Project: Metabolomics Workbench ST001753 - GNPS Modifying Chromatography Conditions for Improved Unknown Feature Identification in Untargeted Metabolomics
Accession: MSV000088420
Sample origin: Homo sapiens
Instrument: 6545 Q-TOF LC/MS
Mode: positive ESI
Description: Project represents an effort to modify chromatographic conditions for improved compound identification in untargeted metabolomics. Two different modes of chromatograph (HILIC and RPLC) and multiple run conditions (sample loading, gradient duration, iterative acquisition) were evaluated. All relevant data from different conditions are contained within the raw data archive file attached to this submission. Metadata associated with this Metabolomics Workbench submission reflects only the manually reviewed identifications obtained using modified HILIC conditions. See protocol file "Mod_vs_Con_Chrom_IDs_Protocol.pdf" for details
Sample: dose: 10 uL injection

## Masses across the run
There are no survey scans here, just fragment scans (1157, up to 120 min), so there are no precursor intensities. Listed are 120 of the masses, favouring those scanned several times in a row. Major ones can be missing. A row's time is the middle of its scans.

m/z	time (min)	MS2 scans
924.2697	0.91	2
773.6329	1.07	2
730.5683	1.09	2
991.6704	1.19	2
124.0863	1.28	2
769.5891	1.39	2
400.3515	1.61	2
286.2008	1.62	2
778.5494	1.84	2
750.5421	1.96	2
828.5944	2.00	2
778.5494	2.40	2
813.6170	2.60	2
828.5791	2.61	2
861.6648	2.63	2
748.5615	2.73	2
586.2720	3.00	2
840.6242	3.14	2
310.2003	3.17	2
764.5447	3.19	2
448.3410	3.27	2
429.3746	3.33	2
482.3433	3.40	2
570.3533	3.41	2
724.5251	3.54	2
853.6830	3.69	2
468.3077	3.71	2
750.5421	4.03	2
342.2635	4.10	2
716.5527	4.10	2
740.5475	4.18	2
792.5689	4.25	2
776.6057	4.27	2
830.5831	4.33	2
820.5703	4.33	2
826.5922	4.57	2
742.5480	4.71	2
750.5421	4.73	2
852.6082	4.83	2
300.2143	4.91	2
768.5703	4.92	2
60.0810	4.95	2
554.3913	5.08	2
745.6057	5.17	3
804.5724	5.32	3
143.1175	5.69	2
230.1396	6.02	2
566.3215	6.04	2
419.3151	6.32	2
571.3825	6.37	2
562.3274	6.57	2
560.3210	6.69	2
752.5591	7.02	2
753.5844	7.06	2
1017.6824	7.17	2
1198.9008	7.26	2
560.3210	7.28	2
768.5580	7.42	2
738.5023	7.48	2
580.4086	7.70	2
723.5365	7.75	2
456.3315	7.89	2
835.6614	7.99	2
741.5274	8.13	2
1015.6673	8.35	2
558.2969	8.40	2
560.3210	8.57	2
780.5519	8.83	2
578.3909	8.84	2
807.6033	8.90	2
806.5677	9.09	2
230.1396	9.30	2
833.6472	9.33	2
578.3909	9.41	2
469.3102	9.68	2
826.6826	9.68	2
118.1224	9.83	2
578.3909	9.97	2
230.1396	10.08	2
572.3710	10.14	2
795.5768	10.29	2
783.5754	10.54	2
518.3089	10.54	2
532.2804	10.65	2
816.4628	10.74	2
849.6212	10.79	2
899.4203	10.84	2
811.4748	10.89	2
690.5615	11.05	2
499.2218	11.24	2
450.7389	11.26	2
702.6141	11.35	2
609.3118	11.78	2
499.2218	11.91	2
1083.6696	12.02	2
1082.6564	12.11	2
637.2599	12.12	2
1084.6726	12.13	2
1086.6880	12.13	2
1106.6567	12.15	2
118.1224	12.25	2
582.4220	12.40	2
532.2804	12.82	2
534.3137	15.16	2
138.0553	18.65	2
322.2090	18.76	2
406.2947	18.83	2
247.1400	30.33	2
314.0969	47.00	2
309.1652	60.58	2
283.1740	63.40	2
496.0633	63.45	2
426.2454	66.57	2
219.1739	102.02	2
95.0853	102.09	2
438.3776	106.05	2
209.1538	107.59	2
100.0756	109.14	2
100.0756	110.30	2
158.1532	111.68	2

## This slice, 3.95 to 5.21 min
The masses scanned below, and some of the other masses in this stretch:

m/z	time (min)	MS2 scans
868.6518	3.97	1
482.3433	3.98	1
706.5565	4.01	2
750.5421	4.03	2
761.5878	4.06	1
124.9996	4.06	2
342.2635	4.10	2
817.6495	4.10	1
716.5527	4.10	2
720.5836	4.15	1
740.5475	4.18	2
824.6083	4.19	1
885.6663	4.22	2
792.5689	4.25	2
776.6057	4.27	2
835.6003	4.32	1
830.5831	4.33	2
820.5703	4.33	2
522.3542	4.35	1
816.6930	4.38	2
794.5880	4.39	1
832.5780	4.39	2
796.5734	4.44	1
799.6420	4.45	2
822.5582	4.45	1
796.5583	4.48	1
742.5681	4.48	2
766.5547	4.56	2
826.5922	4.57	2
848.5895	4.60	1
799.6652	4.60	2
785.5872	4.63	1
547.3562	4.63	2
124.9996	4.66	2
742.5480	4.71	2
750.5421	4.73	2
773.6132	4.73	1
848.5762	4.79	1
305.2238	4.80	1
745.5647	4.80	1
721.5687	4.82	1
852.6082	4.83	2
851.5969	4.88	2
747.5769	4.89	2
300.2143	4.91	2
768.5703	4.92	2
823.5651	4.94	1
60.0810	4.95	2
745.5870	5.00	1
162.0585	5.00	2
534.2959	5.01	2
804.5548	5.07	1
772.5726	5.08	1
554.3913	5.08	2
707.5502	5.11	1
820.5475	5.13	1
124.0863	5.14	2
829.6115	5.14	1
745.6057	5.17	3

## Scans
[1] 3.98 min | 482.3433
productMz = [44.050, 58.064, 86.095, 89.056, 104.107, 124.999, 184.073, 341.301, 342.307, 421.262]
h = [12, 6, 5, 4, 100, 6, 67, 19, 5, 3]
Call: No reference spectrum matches. No confident formula. By mass alone: 104.107 C5H14NO+, 44.050 C2H6N+.

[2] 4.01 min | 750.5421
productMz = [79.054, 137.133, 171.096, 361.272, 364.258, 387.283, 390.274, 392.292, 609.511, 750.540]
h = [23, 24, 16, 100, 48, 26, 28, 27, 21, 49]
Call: The ion is C43H77NO7P+. Likely class: Glycerophospholipids.
Annotated peaks: 750.540 precursor; 390.274 C20H41NO4P+; 364.258 C18H39NO4P+; 361.272 C23H37O3+; 137.133 C10H17+; 79.054 C6H7+

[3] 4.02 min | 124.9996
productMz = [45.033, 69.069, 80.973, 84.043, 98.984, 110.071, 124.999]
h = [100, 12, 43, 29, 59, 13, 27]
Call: The ion is C2H6O4P+. May be an in-source fragment.
Annotated peaks: 124.999 precursor; 98.984 H4O4P+ (C2H2 lost); 80.973 H2O3P+ (C2H4O lost); 45.033 C2H5O+ (HPO3 lost)

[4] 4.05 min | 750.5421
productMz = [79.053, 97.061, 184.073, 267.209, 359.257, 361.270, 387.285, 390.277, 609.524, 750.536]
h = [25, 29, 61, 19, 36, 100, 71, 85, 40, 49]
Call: The ion is C43H77NO7P+.

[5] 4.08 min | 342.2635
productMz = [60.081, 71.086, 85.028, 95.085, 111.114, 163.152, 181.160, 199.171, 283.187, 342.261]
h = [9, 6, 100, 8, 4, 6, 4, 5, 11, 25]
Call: The ion is C19H36NO4+. Likely class: Fatty Acyls.
Annotated peaks: 342.261 precursor; 95.085 C7H11+; 85.028 C4H5O2+; 71.086 C5H11+; 60.081 C3H10N+

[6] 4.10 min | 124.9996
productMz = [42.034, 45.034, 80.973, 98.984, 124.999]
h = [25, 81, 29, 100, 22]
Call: The ion is C2H6O4P+. May be an in-source fragment.
Annotated peaks: 124.999 precursor; 98.984 H4O4P+ (C2H2 lost); 80.973 H2O3P+ (C2H4O lost); 45.034 C2H5O+ (HPO3 lost)

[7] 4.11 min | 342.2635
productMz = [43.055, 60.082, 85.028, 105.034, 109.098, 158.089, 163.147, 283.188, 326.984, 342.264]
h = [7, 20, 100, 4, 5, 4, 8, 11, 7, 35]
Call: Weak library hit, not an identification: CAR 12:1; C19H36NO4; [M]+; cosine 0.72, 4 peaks. Tentative formulas, best first: C19H36NO4+, score 0.61. Assuming C19H36NO4+: fragments: 85.028 C4H5O2+, 43.055 C3H7+.

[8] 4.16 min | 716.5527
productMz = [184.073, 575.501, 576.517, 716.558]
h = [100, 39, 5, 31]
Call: Likely formula C40H78NO7P ([M+H]+, ion C40H79NO7P+). Likely class: Glycerophospholipids.
Annotated peaks: 716.558 precursor; 575.501 C37H67O4+

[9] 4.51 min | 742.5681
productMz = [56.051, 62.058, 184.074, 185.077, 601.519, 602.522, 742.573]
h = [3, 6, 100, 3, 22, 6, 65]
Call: Likely formula C42H80NO7P ([M+H]+, ion C42H81NO7P+).
Annotated peaks: 742.573 precursor; 601.519 C39H69O4+

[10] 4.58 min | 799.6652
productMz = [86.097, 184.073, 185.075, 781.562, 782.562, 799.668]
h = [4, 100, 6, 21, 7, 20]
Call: Fragments are those of a sphingomyelin. Mass fits SM 41:2;O2, C46H91N2O6P, as [M+H]+. Sum composition; the individual chains are not resolved.

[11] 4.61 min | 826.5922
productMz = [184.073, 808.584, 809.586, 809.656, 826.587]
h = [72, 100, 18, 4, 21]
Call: Likely formula C46H84NO9P ([M+H]+, ion C46H85NO9P+). Likely class: Glycerophospholipids.
Annotated peaks: 826.587 precursor; 808.584 C46H83NO8P+ (H2O lost)

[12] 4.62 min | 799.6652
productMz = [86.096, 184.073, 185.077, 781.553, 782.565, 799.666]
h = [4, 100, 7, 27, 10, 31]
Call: Lipid: SM 41:2;O2 (C46H91N2O6P, [M+H]+).

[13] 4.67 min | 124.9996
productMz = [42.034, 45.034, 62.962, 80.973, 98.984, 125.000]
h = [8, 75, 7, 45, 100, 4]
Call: Likely formula C2H5O4P ([M+H]+, ion C2H6O4P+).
Ranked candidates: O=P1(O)OCCO1 as [M+H]+ 0.22; 2-Hydroxyethyl phosphate, O=P(O)(O)OCCO as [M+H-H2O]+ 0.08; not listed 0.70
Annotated peaks: 125.000 precursor; 98.984 H4O4P+ (C2H2 lost); 80.973 H2O3P+ (C2H4O lost); 45.034 C2H5O+ (HPO3 lost)

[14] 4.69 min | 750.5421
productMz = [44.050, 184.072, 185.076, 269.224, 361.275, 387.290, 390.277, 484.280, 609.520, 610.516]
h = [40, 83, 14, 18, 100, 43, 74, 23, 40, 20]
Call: The ion is C43H77NO7P+. Likely class: Glycerophospholipids.
Annotated peaks: 484.280 C25H43NO6P+; 387.290 C25H39O3+; 44.050 C2H6N+

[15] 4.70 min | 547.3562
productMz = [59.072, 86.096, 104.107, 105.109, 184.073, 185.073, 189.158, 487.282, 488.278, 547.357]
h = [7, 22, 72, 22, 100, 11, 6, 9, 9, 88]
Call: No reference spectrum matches. No confident formula. By mass alone: 104.107 C5H14NO+, 86.096 C5H12N+.

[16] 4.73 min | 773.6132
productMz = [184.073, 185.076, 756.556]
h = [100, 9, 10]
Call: Likely the lipid SM 38:2;O3 (C43H85N2O7P, [M+H]+).

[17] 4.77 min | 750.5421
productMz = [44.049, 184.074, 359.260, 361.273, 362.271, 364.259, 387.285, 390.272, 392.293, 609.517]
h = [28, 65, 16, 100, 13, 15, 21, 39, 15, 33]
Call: The ion is C43H77NO7P+. Likely class: Glycerophospholipids.
Annotated peaks: 364.259 C18H39NO4P+; 361.273 C23H37O3+; 359.260 C26H33N+•; 44.049 C2H6N+

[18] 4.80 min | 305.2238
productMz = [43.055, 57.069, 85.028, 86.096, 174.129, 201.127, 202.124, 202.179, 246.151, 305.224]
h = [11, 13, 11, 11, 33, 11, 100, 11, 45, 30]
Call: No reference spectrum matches. No confident formula. Neutral losses: C3H9N to 246.151. By mass alone: 86.096 C5H12N+, 85.028 C4H5O2+, 57.069 C4H9+.

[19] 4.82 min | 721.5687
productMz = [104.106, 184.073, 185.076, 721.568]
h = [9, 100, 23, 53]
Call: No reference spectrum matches. Tentative formulas, best first: C42H77N2O7+, score 0.09. By mass alone: 104.106 C5H14NO+.

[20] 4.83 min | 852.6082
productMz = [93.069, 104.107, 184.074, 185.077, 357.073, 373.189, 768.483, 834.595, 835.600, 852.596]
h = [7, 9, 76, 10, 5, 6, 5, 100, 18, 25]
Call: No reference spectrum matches. No confident formula. Neutral losses: H2O to 834.595. By mass alone: 104.107 C5H14NO+, 93.069 C7H9+.

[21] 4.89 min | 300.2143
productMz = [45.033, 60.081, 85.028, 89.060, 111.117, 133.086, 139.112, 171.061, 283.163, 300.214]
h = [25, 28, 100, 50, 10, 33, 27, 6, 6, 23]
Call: The ion is C16H30NO4+. Likely class: Fatty Acyls.
Annotated peaks: 300.214 precursor; 139.112 C9H15O+; 111.117 C8H15+; 85.028 C4H5O2+; 60.081 C3H10N+; 45.033 C2H5O+

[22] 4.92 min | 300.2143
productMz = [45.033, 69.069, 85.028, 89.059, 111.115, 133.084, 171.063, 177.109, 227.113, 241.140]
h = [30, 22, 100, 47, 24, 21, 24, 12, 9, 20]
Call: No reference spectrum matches. No confident formula. Neutral losses: C3H9N to 241.140. By mass alone: 89.059 C4H9O2+, 85.028 C4H5O2+, 69.069 C5H9+, 45.033 C2H5O+.

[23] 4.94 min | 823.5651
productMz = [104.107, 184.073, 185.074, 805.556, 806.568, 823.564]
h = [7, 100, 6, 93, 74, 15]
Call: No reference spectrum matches. No confident formula. Neutral losses: H2O to 805.556. By mass alone: 104.107 C5H14NO+.

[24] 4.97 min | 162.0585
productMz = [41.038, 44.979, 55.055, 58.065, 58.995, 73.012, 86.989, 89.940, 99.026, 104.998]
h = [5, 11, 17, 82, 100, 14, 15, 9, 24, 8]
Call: Likely formula C6H11NO2S ([M+H]+, ion C6H12NO2S+). Likely class: Carboxylic acids and derivatives.
Ranked candidates for C6H11NO2S [M+H]+: CC1(C)NC(C(=O)O)CS1 0.29; 2-ethyl-1,3-thiazolidine-4-carboxylic acid, CCC1NC(C(=O)O)CS1 0.24; 6-methylthiomorpholine-3-carboxylic acid, CC1CNC(C(=O)O)CS1 0.04; not listed 0.43
Annotated peaks: 99.026 C5H7S+ (CH5NO2 lost); 86.989 C3H3OS+ (C3H9NO lost); 58.995 C2H3S+; 58.065 C3H8N+; 55.055 C4H7+; 44.979 CHS+; 41.038 C3H5+

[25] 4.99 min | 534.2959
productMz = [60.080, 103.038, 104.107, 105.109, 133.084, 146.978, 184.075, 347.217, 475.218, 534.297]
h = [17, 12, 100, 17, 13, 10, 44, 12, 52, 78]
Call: Tentatively the lipid LPC 16:0 (C24H50NO7P, [M+K]+).
Annotated peaks: 534.297 precursor; 475.218 C21H41KO7P+ (C3H9N lost); 104.107 C5H14NO+; 103.038 C4H7O3+; 60.080 C3H10N+

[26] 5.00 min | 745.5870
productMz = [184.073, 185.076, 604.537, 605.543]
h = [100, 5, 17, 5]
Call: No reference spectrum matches. Tentative formulas, best first: C41H82N2O7P+, score 0.09.

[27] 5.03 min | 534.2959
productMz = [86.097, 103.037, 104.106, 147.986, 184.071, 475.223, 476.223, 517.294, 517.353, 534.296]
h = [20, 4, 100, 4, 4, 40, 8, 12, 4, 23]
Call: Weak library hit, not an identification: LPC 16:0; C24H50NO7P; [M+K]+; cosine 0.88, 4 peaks. No confident formula. Neutral losses: C3H9N to 475.223. By mass alone: 104.106 C5H14NO+.

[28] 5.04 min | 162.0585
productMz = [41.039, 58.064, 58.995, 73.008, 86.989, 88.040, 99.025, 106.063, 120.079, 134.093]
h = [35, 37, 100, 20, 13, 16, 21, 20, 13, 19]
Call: Likely formula C6H11NO2S ([M+H]+, ion C6H12NO2S+). Likely class: Carboxylic acids and derivatives.
Ranked candidates for C6H11NO2S [M+H]+: CC1(C)NC(C(=O)O)CS1 0.29; 2-ethyl-1,3-thiazolidine-4-carboxylic acid, CCC1NC(C(=O)O)CS1 0.24; 6-methylthiomorpholine-3-carboxylic acid, CC1CNC(C(=O)O)CS1 0.04; not listed 0.43
Annotated peaks: 88.040 C3H6NO2+ (C3H6S lost); 86.989 C3H3OS+ (C3H9NO lost); 58.995 C2H3S+; 58.064 C3H8N+; 41.039 C3H5+

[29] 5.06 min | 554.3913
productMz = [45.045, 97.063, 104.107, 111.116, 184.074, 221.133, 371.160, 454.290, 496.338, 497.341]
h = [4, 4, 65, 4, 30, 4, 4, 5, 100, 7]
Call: Best ion formula, uncertain: C26H57N3O7P+.
Annotated peaks: 496.338 C24H51NO7P+ (C2H6N2 lost); 454.290 C21H45NO7P+; 111.116 C8H15+; 104.107 C5H14NO+

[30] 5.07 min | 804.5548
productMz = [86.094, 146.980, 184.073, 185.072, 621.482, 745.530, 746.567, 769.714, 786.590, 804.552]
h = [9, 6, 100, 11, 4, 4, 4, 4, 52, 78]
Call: Best ion formula, uncertain: C44H80NNaO8P+. Likely class: Glycerophospholipids.
Annotated peaks: 804.552 precursor; 146.980 C2H5NaO4P+

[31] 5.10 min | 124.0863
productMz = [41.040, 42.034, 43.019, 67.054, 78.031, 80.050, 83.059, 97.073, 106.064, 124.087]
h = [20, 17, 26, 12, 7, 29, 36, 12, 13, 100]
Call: Best ion formula, uncertain: C6H10N3+.
Annotated peaks: 124.087 precursor; 83.059 C4H7N2+ (C2H3N lost); 80.050 C5H6N+ (CH4N2 lost); 67.054 C5H7+ (CH3N3 lost); 42.034 C2H4N+ (C4H6N2 lost)

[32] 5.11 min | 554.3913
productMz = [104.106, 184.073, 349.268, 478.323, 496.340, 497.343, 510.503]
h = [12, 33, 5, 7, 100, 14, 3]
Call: Best ion formula, uncertain: C26H57N3O7P+.
Annotated peaks: 496.340 C24H51NO7P+ (C2H6N2 lost); 104.106 C5H14NO+

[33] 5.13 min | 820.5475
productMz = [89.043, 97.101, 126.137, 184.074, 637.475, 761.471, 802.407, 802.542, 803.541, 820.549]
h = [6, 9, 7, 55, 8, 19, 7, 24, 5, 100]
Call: Tentatively the lipid PC 38:7;O (C46H78NO9P, [M+H]+).
Annotated peaks: 820.549 precursor; 761.471 C43H70O9P+ (C3H9N lost); 637.475 C41H66O3P+; 97.101 C7H13+

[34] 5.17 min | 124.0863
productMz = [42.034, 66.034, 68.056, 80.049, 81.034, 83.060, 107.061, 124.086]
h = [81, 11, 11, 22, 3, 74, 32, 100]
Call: The ion is C6H10N3+.
Annotated peaks: 124.086 precursor; 83.060 C4H7N2+ (C2H3N lost); 80.049 C5H6N+ (CH4N2 lost); 66.034 C4H4N+ (C2H6N2 lost); 42.034 C2H4N+ (C4H6N2 lost)

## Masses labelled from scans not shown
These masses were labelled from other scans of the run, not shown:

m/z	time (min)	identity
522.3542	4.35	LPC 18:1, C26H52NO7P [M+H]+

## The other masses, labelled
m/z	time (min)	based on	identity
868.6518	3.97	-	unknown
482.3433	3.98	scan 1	unknown
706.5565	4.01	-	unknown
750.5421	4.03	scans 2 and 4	C43H77NO7P+
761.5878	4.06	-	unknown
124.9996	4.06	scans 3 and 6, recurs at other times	C2H6O4P+ (perhaps background, or a peak's tail)
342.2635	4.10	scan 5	C19H36NO4+
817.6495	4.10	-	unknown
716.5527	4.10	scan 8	probably C40H78NO7P [M+H]+
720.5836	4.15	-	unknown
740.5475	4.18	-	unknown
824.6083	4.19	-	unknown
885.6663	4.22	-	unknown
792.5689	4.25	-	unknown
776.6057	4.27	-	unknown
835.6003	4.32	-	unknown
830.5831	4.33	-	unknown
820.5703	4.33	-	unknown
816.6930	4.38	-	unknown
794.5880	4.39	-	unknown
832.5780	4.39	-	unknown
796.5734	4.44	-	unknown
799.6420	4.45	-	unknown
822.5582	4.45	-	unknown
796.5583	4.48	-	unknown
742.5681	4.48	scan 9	probably C42H80NO7P [M+H]+
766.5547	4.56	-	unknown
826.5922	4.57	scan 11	probably C46H84NO9P [M+H]+
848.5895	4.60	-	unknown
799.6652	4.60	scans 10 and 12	SM 41:2;O2, C46H91N2O6P [M+H]+
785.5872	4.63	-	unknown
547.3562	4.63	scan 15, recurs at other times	unknown (perhaps background, or a peak's tail)
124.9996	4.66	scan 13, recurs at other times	probably C2H5O4P [M+H]+ (perhaps background, or a peak's tail)
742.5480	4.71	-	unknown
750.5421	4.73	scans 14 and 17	C43H77NO7P+
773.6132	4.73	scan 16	likely SM 38:2;O3, C43H85N2O7P [M+H]+
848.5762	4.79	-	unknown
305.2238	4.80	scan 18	unknown
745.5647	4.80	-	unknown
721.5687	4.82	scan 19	unknown
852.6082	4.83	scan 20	unknown
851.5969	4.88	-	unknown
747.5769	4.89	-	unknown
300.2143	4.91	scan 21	C16H30NO4+
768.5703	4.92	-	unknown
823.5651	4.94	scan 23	unknown
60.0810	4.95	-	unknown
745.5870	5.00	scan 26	unknown
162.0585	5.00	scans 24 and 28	probably C6H11NO2S [M+H]+
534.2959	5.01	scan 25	tentatively LPC 16:0, C24H50NO7P [M+K]+
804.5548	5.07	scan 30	tentatively C44H80NNaO8P+
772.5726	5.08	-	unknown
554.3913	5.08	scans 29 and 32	tentatively C26H57N3O7P+
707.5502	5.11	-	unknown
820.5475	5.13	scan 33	tentatively PC 38:7;O, C46H78NO9P [M+H]+
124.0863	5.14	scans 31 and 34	tentatively C6H10N3+
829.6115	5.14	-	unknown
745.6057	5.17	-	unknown